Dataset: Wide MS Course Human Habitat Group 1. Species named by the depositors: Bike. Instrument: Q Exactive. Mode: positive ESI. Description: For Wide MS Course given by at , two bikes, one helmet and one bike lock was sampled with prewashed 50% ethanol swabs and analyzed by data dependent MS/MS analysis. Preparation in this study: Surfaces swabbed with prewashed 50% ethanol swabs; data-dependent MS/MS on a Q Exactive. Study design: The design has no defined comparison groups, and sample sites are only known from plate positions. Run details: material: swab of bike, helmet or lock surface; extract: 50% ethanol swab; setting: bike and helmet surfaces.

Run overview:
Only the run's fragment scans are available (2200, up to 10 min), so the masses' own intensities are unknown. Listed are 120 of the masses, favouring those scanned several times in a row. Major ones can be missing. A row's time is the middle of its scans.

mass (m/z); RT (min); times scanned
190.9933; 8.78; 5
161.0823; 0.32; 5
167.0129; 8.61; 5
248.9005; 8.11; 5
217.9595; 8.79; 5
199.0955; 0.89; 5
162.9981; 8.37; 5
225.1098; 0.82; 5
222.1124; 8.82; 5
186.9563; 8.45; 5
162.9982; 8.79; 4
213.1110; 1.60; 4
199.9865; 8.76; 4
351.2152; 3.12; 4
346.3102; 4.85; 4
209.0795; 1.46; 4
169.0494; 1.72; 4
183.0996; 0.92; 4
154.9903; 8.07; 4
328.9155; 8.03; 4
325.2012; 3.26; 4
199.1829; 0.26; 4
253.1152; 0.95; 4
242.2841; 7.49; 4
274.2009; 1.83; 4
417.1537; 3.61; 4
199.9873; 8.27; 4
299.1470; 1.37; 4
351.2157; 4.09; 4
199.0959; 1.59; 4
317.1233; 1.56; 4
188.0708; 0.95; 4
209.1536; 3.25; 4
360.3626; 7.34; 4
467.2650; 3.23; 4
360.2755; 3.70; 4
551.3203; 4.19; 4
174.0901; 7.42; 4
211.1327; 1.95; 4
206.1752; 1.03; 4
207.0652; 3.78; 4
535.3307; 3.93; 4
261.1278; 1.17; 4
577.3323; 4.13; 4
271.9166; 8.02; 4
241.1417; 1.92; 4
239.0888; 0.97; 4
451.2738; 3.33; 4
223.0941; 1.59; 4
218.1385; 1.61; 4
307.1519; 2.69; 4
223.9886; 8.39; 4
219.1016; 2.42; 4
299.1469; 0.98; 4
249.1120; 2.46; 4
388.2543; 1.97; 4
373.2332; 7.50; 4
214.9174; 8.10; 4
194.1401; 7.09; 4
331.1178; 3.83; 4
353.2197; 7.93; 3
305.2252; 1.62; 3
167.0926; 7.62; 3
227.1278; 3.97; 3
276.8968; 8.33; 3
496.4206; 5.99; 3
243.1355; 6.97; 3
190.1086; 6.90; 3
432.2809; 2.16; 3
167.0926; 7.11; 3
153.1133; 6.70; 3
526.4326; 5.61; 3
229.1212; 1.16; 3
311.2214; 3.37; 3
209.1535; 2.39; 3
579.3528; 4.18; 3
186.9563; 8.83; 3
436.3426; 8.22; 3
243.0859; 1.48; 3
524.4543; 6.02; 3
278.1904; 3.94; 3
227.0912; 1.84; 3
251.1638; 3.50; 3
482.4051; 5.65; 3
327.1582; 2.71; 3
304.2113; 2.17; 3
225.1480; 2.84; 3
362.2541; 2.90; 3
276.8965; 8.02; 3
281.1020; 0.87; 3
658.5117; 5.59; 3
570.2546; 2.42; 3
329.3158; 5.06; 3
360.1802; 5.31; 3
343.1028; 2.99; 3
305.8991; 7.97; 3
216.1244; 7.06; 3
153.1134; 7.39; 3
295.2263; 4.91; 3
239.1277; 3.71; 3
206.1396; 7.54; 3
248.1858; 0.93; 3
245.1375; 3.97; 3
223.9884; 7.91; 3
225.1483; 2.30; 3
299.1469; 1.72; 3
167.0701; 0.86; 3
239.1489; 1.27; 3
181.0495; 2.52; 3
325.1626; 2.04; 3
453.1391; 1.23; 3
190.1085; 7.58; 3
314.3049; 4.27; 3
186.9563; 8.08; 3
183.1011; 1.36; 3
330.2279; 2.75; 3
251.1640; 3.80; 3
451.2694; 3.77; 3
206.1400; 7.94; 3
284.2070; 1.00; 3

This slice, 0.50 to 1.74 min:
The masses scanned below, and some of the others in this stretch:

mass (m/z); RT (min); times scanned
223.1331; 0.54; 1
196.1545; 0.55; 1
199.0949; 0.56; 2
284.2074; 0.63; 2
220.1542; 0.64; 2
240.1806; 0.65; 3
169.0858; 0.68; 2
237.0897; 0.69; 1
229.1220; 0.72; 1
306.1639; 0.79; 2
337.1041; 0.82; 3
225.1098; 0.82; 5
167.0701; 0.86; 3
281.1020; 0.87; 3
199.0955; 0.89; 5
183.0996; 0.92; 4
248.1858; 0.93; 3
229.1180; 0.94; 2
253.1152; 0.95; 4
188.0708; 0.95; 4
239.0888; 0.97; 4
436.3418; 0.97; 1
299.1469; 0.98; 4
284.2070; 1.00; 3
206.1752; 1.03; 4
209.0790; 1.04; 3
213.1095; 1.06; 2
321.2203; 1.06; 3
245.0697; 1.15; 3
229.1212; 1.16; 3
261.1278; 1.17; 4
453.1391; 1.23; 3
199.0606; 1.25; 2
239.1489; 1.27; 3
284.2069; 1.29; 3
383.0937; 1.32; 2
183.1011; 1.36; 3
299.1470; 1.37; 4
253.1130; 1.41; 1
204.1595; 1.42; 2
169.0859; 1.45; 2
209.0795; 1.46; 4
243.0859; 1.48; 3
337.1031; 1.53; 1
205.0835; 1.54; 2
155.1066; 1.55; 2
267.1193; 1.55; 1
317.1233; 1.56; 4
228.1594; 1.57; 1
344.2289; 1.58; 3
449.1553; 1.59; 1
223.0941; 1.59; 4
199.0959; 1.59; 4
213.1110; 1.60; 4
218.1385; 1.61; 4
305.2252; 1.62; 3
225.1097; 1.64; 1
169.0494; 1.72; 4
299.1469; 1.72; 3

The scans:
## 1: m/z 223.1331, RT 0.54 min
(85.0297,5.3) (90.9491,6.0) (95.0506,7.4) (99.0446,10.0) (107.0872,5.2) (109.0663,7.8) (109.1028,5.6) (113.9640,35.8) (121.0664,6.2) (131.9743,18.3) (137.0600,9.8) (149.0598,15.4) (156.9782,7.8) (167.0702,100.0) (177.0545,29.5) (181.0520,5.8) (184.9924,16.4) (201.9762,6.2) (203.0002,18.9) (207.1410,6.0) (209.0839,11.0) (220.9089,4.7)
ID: Best ion formula, uncertain: C13H19O3+. Much of the strong signal is not assigned to this ion.

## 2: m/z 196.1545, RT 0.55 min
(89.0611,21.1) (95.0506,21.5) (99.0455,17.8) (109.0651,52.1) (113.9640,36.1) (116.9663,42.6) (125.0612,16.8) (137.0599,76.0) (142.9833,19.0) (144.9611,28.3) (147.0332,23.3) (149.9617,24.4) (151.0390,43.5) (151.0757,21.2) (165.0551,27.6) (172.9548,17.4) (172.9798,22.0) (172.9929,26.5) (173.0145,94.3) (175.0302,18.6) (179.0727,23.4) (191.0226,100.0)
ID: Best ion formula, uncertain: C8H22NO4+. The call may need more than this one scan. Much of the strong signal is not assigned to this ion.

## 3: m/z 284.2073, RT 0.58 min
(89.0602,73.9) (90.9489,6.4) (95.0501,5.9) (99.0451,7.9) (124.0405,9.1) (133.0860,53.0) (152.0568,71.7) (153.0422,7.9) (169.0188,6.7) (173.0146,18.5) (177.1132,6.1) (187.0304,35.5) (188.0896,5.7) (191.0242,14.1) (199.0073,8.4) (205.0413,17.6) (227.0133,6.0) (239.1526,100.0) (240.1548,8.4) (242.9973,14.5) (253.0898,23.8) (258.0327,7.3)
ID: Ion formula C12H30NO6+; adduct and structure open. This scan alone may not settle the call. Much of the strong signal is not assigned to this ion.

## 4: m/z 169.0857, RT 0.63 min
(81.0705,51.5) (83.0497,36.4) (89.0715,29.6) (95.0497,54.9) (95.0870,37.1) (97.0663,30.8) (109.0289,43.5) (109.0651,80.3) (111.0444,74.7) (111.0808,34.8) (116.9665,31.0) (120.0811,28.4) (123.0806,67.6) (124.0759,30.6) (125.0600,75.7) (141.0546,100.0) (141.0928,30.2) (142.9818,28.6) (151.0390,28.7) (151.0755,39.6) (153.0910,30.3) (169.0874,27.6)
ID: Tentative formulas, best first: C9H13O3+, score 0.89. The first would be C9H12O3 as [M+H]+. If C9H13O3+: assigned product ions: 151.0755 C9H11O2+, 141.0546 C7H9O3+, 125.0600 C7H9O2+, 111.0808 C7H11O+, 111.0444 C6H7O2+, 109.0651 C7H9O+, 109.0289 C6H5O2+, 95.0497 C6H7O+, 83.0497 C5H7O+, 81.0705 C6H9+. Neutral losses: H2O to 151.0755, C2H4 to 141.0546, C2H4O2 to 109.0651.

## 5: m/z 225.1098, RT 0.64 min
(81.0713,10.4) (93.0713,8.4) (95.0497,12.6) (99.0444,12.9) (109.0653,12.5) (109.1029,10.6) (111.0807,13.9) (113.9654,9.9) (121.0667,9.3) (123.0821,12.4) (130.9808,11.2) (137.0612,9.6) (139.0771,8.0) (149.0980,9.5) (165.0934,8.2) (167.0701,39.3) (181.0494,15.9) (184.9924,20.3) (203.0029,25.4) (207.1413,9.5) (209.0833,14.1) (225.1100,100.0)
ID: Best ion formula, uncertain: C10H18NaO4+. This scan alone may not settle the call.

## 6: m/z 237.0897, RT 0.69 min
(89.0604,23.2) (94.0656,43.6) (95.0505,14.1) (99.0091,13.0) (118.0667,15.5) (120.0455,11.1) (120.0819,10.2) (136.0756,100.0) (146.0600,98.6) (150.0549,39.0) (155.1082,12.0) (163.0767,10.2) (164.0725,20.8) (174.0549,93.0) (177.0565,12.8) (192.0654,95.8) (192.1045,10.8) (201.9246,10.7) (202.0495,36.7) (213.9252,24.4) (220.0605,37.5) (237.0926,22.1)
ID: Probably not a sample metabolite as such: calcium adduct ion, CaC7H19NO5+.

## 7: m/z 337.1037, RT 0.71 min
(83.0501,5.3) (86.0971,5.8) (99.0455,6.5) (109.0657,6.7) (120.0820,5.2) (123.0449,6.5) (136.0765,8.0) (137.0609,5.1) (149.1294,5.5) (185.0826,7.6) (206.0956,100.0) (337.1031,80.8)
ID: Ion formula C18H18NaO5+; adduct and structure open. Another ion of the same compound would help confirm this.

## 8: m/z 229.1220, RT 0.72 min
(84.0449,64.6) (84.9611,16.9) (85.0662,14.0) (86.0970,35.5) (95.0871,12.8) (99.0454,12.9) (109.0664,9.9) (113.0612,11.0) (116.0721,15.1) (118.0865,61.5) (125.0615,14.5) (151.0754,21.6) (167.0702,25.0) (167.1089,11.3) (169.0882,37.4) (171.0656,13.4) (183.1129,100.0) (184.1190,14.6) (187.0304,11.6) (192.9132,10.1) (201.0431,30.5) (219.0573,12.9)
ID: Neutral losses: C6H6 to 151.0754. By mass alone: 86.0970 C5H12N+.

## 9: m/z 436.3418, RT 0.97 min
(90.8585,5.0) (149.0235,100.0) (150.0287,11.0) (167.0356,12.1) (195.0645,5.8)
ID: C26H46NO4+; most likely C26H42O4 as [M+NH4]+. No structure assigned.
Possible structures for C26H42O4 [M+NH4]+ (probability): Dinonyl phthalate, CCCCCCCCCOC(=O)c1ccccc1C(=O)OCCCCCCCCC (0.10) | dinonan-2-yl benzene-1,3-dicarboxylate, CCCCCCCC(C)OC(=O)c1cccc(C(=O)OC(C)CCCCCCC)c1 (0.03) | Di(2,6-dimethyl-4-heptyl) phthalate, CC(C)CC(CC(C)C)OC(=O)c1ccccc1C(=O)OC(CC(C)C)CC(C)C (0.03) | none of these (0.84)
Annotated peaks: m/z 195.0645 C10H11O4+ | m/z 149.0235 C8H5O3+

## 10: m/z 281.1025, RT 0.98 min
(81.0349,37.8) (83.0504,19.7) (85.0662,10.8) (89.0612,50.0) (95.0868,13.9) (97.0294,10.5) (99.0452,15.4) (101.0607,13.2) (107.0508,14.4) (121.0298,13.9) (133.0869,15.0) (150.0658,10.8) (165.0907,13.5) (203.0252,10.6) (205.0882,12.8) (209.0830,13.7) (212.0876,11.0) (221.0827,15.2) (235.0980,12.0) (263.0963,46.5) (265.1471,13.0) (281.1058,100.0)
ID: Neutral losses: CH2O2 to 235.0980, C2H4O2 to 221.0827.

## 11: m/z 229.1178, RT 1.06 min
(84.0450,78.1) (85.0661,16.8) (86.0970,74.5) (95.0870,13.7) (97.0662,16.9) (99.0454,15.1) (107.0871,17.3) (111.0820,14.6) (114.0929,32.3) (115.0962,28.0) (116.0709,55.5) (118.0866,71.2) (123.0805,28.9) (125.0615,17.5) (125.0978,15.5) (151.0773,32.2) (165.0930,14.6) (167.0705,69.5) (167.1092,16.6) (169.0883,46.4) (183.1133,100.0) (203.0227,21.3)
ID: [M+H]+ of C10H16N2O4; probably Pyroglutamylvaline, CC(C)C(NC(=O)C1CCC(=O)N1)C(=O)O or a near isomer.
Possible structures for C10H16N2O4 [M+H]+ (probability): Pyroglutamylvaline, CC(C)C(NC(=O)C1CCC(=O)N1)C(=O)O (0.43) | none of these (0.57)
Annotated peaks: m/z 183.1133 C9H15N2O2+ (loss of CH2O2) | m/z 167.0705 C9H11O3+ (loss of CH6N2O) | m/z 118.0866 C5H12NO2+ (loss of C5H5NO2) | m/z 116.0709 C5H10NO2+ (loss of C5H7NO2) | m/z 86.0970 C5H12N+ (loss of C5H5NO4) | m/z 84.0450 C4H6NO+ (loss of C6H11NO3)

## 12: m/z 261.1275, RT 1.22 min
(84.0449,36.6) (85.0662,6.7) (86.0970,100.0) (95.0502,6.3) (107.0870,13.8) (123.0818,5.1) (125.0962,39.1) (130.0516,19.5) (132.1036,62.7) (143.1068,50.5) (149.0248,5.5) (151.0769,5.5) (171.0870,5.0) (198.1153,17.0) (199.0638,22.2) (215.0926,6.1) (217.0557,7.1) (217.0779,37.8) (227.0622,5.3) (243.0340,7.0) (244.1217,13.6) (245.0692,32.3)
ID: By mass alone: 143.1068 C8H15O2+, 86.0970 C5H12N+, 84.0449 C4H6NO+.

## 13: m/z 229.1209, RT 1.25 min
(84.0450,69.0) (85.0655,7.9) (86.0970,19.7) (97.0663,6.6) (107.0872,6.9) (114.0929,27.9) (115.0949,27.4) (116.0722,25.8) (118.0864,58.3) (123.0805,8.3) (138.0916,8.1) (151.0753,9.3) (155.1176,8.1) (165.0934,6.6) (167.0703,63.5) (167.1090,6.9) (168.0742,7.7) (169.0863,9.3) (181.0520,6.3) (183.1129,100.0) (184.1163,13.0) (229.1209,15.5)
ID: By mass alone: 86.0970 C5H12N+, 85.0655 C5H9O+.

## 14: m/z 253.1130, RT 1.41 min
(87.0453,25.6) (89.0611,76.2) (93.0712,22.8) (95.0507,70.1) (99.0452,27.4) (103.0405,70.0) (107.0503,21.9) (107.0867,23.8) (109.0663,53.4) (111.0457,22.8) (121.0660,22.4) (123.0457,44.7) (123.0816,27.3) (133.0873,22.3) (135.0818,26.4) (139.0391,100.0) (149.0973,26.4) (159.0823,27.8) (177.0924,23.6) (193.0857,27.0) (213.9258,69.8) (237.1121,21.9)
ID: No confident match or formula.

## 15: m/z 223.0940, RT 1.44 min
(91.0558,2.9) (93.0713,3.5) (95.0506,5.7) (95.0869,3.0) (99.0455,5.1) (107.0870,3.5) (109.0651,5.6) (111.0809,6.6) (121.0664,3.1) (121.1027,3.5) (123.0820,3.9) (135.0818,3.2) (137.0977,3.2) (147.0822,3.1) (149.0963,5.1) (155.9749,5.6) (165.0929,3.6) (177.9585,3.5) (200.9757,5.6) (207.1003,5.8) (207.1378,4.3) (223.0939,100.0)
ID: Ion formula C10H16NaO4+; adduct and structure open. This scan alone may not settle the call.

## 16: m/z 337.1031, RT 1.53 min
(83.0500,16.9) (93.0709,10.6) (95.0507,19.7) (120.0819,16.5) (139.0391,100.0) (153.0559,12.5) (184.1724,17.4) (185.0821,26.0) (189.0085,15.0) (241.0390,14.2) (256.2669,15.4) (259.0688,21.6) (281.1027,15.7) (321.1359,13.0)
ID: By mass alone: 139.0391 C7H7O3+, 83.0500 C5H7O+.

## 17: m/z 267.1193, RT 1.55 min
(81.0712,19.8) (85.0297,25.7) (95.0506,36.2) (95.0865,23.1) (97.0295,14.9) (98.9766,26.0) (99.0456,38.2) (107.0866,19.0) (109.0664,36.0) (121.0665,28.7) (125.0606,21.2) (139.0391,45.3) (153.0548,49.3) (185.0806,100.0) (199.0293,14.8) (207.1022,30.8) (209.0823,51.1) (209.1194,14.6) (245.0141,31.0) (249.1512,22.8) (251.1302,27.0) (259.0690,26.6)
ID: Not annotated.

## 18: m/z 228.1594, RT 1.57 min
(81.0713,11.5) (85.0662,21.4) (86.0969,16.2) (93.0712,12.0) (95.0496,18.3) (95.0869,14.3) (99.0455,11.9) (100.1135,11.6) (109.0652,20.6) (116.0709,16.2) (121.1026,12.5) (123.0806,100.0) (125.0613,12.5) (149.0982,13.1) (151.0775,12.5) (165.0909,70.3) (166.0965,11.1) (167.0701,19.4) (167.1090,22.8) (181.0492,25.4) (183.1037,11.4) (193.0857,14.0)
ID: Ion formula C12H22NO3+; adduct and structure open. This scan alone may not settle the call.

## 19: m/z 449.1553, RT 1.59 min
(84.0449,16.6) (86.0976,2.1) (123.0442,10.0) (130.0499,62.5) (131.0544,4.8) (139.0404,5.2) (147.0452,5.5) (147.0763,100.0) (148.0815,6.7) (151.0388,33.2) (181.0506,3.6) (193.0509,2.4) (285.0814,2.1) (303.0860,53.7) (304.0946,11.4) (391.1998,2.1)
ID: C21H25N2O9+; most likely C21H24N2O9 as [M+H]+. No structure assigned.
Possible structures for C21H24N2O9 [M+H]+ (probability): NC(=O)CCC(NCc1c(O)cc(O)c2c1OC(c1ccc(O)c(O)c1)C(O)C2)C(=O)O (in silico) (0.15) | none of these (0.85)
Annotated peaks: m/z 304.0946 C16H16O6+• | m/z 303.0860 C16H15O6+ (loss of C5H10N2O3) | m/z 151.0388 C8H7O3+ | m/z 147.0763 C5H11N2O3+ | m/z 147.0452 C9H7O2+ | m/z 130.0499 C5H8NO3+ | m/z 123.0442 C7H7O2+ | m/z 84.0449 C4H6NO+

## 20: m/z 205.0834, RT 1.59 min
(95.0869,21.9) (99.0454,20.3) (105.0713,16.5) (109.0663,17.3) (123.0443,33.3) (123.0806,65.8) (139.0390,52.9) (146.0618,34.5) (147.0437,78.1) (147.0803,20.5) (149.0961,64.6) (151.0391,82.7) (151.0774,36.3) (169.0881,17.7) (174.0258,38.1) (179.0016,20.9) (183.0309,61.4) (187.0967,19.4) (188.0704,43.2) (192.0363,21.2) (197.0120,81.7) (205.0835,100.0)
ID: By mass alone: 139.0390 C7H7O3+, 123.0443 C7H7O2+.

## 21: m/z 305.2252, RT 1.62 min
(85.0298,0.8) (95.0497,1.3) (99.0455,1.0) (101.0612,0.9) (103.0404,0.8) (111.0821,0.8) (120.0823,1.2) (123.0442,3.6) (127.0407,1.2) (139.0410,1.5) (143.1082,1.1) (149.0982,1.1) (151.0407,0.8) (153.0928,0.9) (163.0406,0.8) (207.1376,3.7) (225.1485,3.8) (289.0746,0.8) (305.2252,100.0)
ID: By mass alone: 95.0497 C6H7O+.

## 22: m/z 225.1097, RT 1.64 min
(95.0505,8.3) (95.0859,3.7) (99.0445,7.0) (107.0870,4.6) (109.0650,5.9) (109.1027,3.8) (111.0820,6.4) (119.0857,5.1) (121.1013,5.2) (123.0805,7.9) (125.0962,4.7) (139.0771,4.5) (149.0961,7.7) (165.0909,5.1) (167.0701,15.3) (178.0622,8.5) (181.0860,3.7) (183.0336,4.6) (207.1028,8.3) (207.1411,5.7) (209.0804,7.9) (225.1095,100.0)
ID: Best ion formula, uncertain: C10H18NaO4+. This scan alone may not settle the call.

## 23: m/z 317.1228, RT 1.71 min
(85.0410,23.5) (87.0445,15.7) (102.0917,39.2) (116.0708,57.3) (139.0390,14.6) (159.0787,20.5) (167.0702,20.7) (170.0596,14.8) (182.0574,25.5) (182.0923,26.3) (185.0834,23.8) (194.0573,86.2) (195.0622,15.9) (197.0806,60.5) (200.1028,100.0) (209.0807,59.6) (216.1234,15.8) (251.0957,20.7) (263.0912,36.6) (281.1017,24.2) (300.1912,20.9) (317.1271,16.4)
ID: Ion formula C14H21O8+; adduct and structure open. This scan alone may not settle the call.

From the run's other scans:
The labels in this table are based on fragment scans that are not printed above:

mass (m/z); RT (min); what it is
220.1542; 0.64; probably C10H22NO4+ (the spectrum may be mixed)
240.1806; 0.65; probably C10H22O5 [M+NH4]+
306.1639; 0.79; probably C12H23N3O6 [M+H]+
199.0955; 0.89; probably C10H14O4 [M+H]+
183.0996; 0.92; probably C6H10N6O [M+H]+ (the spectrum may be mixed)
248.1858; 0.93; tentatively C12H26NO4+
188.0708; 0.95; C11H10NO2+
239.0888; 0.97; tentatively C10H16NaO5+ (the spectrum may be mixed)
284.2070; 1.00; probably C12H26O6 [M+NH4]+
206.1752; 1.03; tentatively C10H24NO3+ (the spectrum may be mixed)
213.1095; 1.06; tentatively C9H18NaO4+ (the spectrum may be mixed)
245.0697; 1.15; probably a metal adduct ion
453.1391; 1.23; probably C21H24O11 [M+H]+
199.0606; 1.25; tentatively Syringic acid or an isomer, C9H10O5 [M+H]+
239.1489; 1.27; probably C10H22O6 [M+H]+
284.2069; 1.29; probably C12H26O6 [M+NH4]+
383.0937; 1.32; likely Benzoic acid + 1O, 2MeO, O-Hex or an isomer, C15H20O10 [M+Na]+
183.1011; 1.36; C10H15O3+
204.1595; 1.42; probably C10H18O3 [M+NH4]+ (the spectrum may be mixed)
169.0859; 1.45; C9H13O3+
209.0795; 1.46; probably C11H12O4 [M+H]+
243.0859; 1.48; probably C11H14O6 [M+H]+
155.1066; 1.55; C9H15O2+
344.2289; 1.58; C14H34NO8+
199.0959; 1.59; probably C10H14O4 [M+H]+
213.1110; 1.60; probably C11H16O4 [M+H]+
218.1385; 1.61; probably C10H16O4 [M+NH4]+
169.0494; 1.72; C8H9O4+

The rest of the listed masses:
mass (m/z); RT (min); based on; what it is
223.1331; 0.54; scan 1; tentatively C13H19O3+ (the spectrum may be mixed)
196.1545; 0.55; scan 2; tentatively C8H22NO4+ (the spectrum may be mixed)
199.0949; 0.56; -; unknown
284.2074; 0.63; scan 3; probably C12H30NO6+ (the spectrum may be mixed)
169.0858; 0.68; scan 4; unknown
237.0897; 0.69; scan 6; probably a calcium adduct ion
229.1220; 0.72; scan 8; unknown
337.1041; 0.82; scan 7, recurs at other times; probably C18H18NaO5+ (perhaps background, or a peak's tail)
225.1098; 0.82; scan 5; tentatively C10H18NaO4+
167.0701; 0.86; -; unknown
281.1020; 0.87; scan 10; unknown
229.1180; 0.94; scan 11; likely Pyroglutamylvaline or an isomer, C10H16N2O4 [M+H]+
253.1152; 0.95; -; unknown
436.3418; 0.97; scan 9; probably C26H42O4 [M+NH4]+
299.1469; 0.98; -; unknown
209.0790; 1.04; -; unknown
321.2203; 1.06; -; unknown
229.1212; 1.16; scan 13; unknown
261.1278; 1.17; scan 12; unknown
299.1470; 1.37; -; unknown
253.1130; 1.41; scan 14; unknown
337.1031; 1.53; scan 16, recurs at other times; unknown (perhaps background, or a peak's tail)
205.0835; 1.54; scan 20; unknown
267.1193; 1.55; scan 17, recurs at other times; unknown (perhaps background, or a peak's tail)
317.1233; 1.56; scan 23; probably C14H21O8+
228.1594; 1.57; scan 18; probably C12H22NO3+
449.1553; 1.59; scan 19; probably C21H24N2O9 [M+H]+
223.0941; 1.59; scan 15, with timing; probably [M+Na]+ of the molecule that gives 218.1385 (C10H16O4)
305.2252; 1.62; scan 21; unknown
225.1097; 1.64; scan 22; tentatively C10H18NaO4+
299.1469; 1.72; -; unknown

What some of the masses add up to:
- At 1.61 min, 2 masses probably come from one molecule, C10H16O4: 218.1385 [M+NH4]+ and 223.0941 [M+Na]+.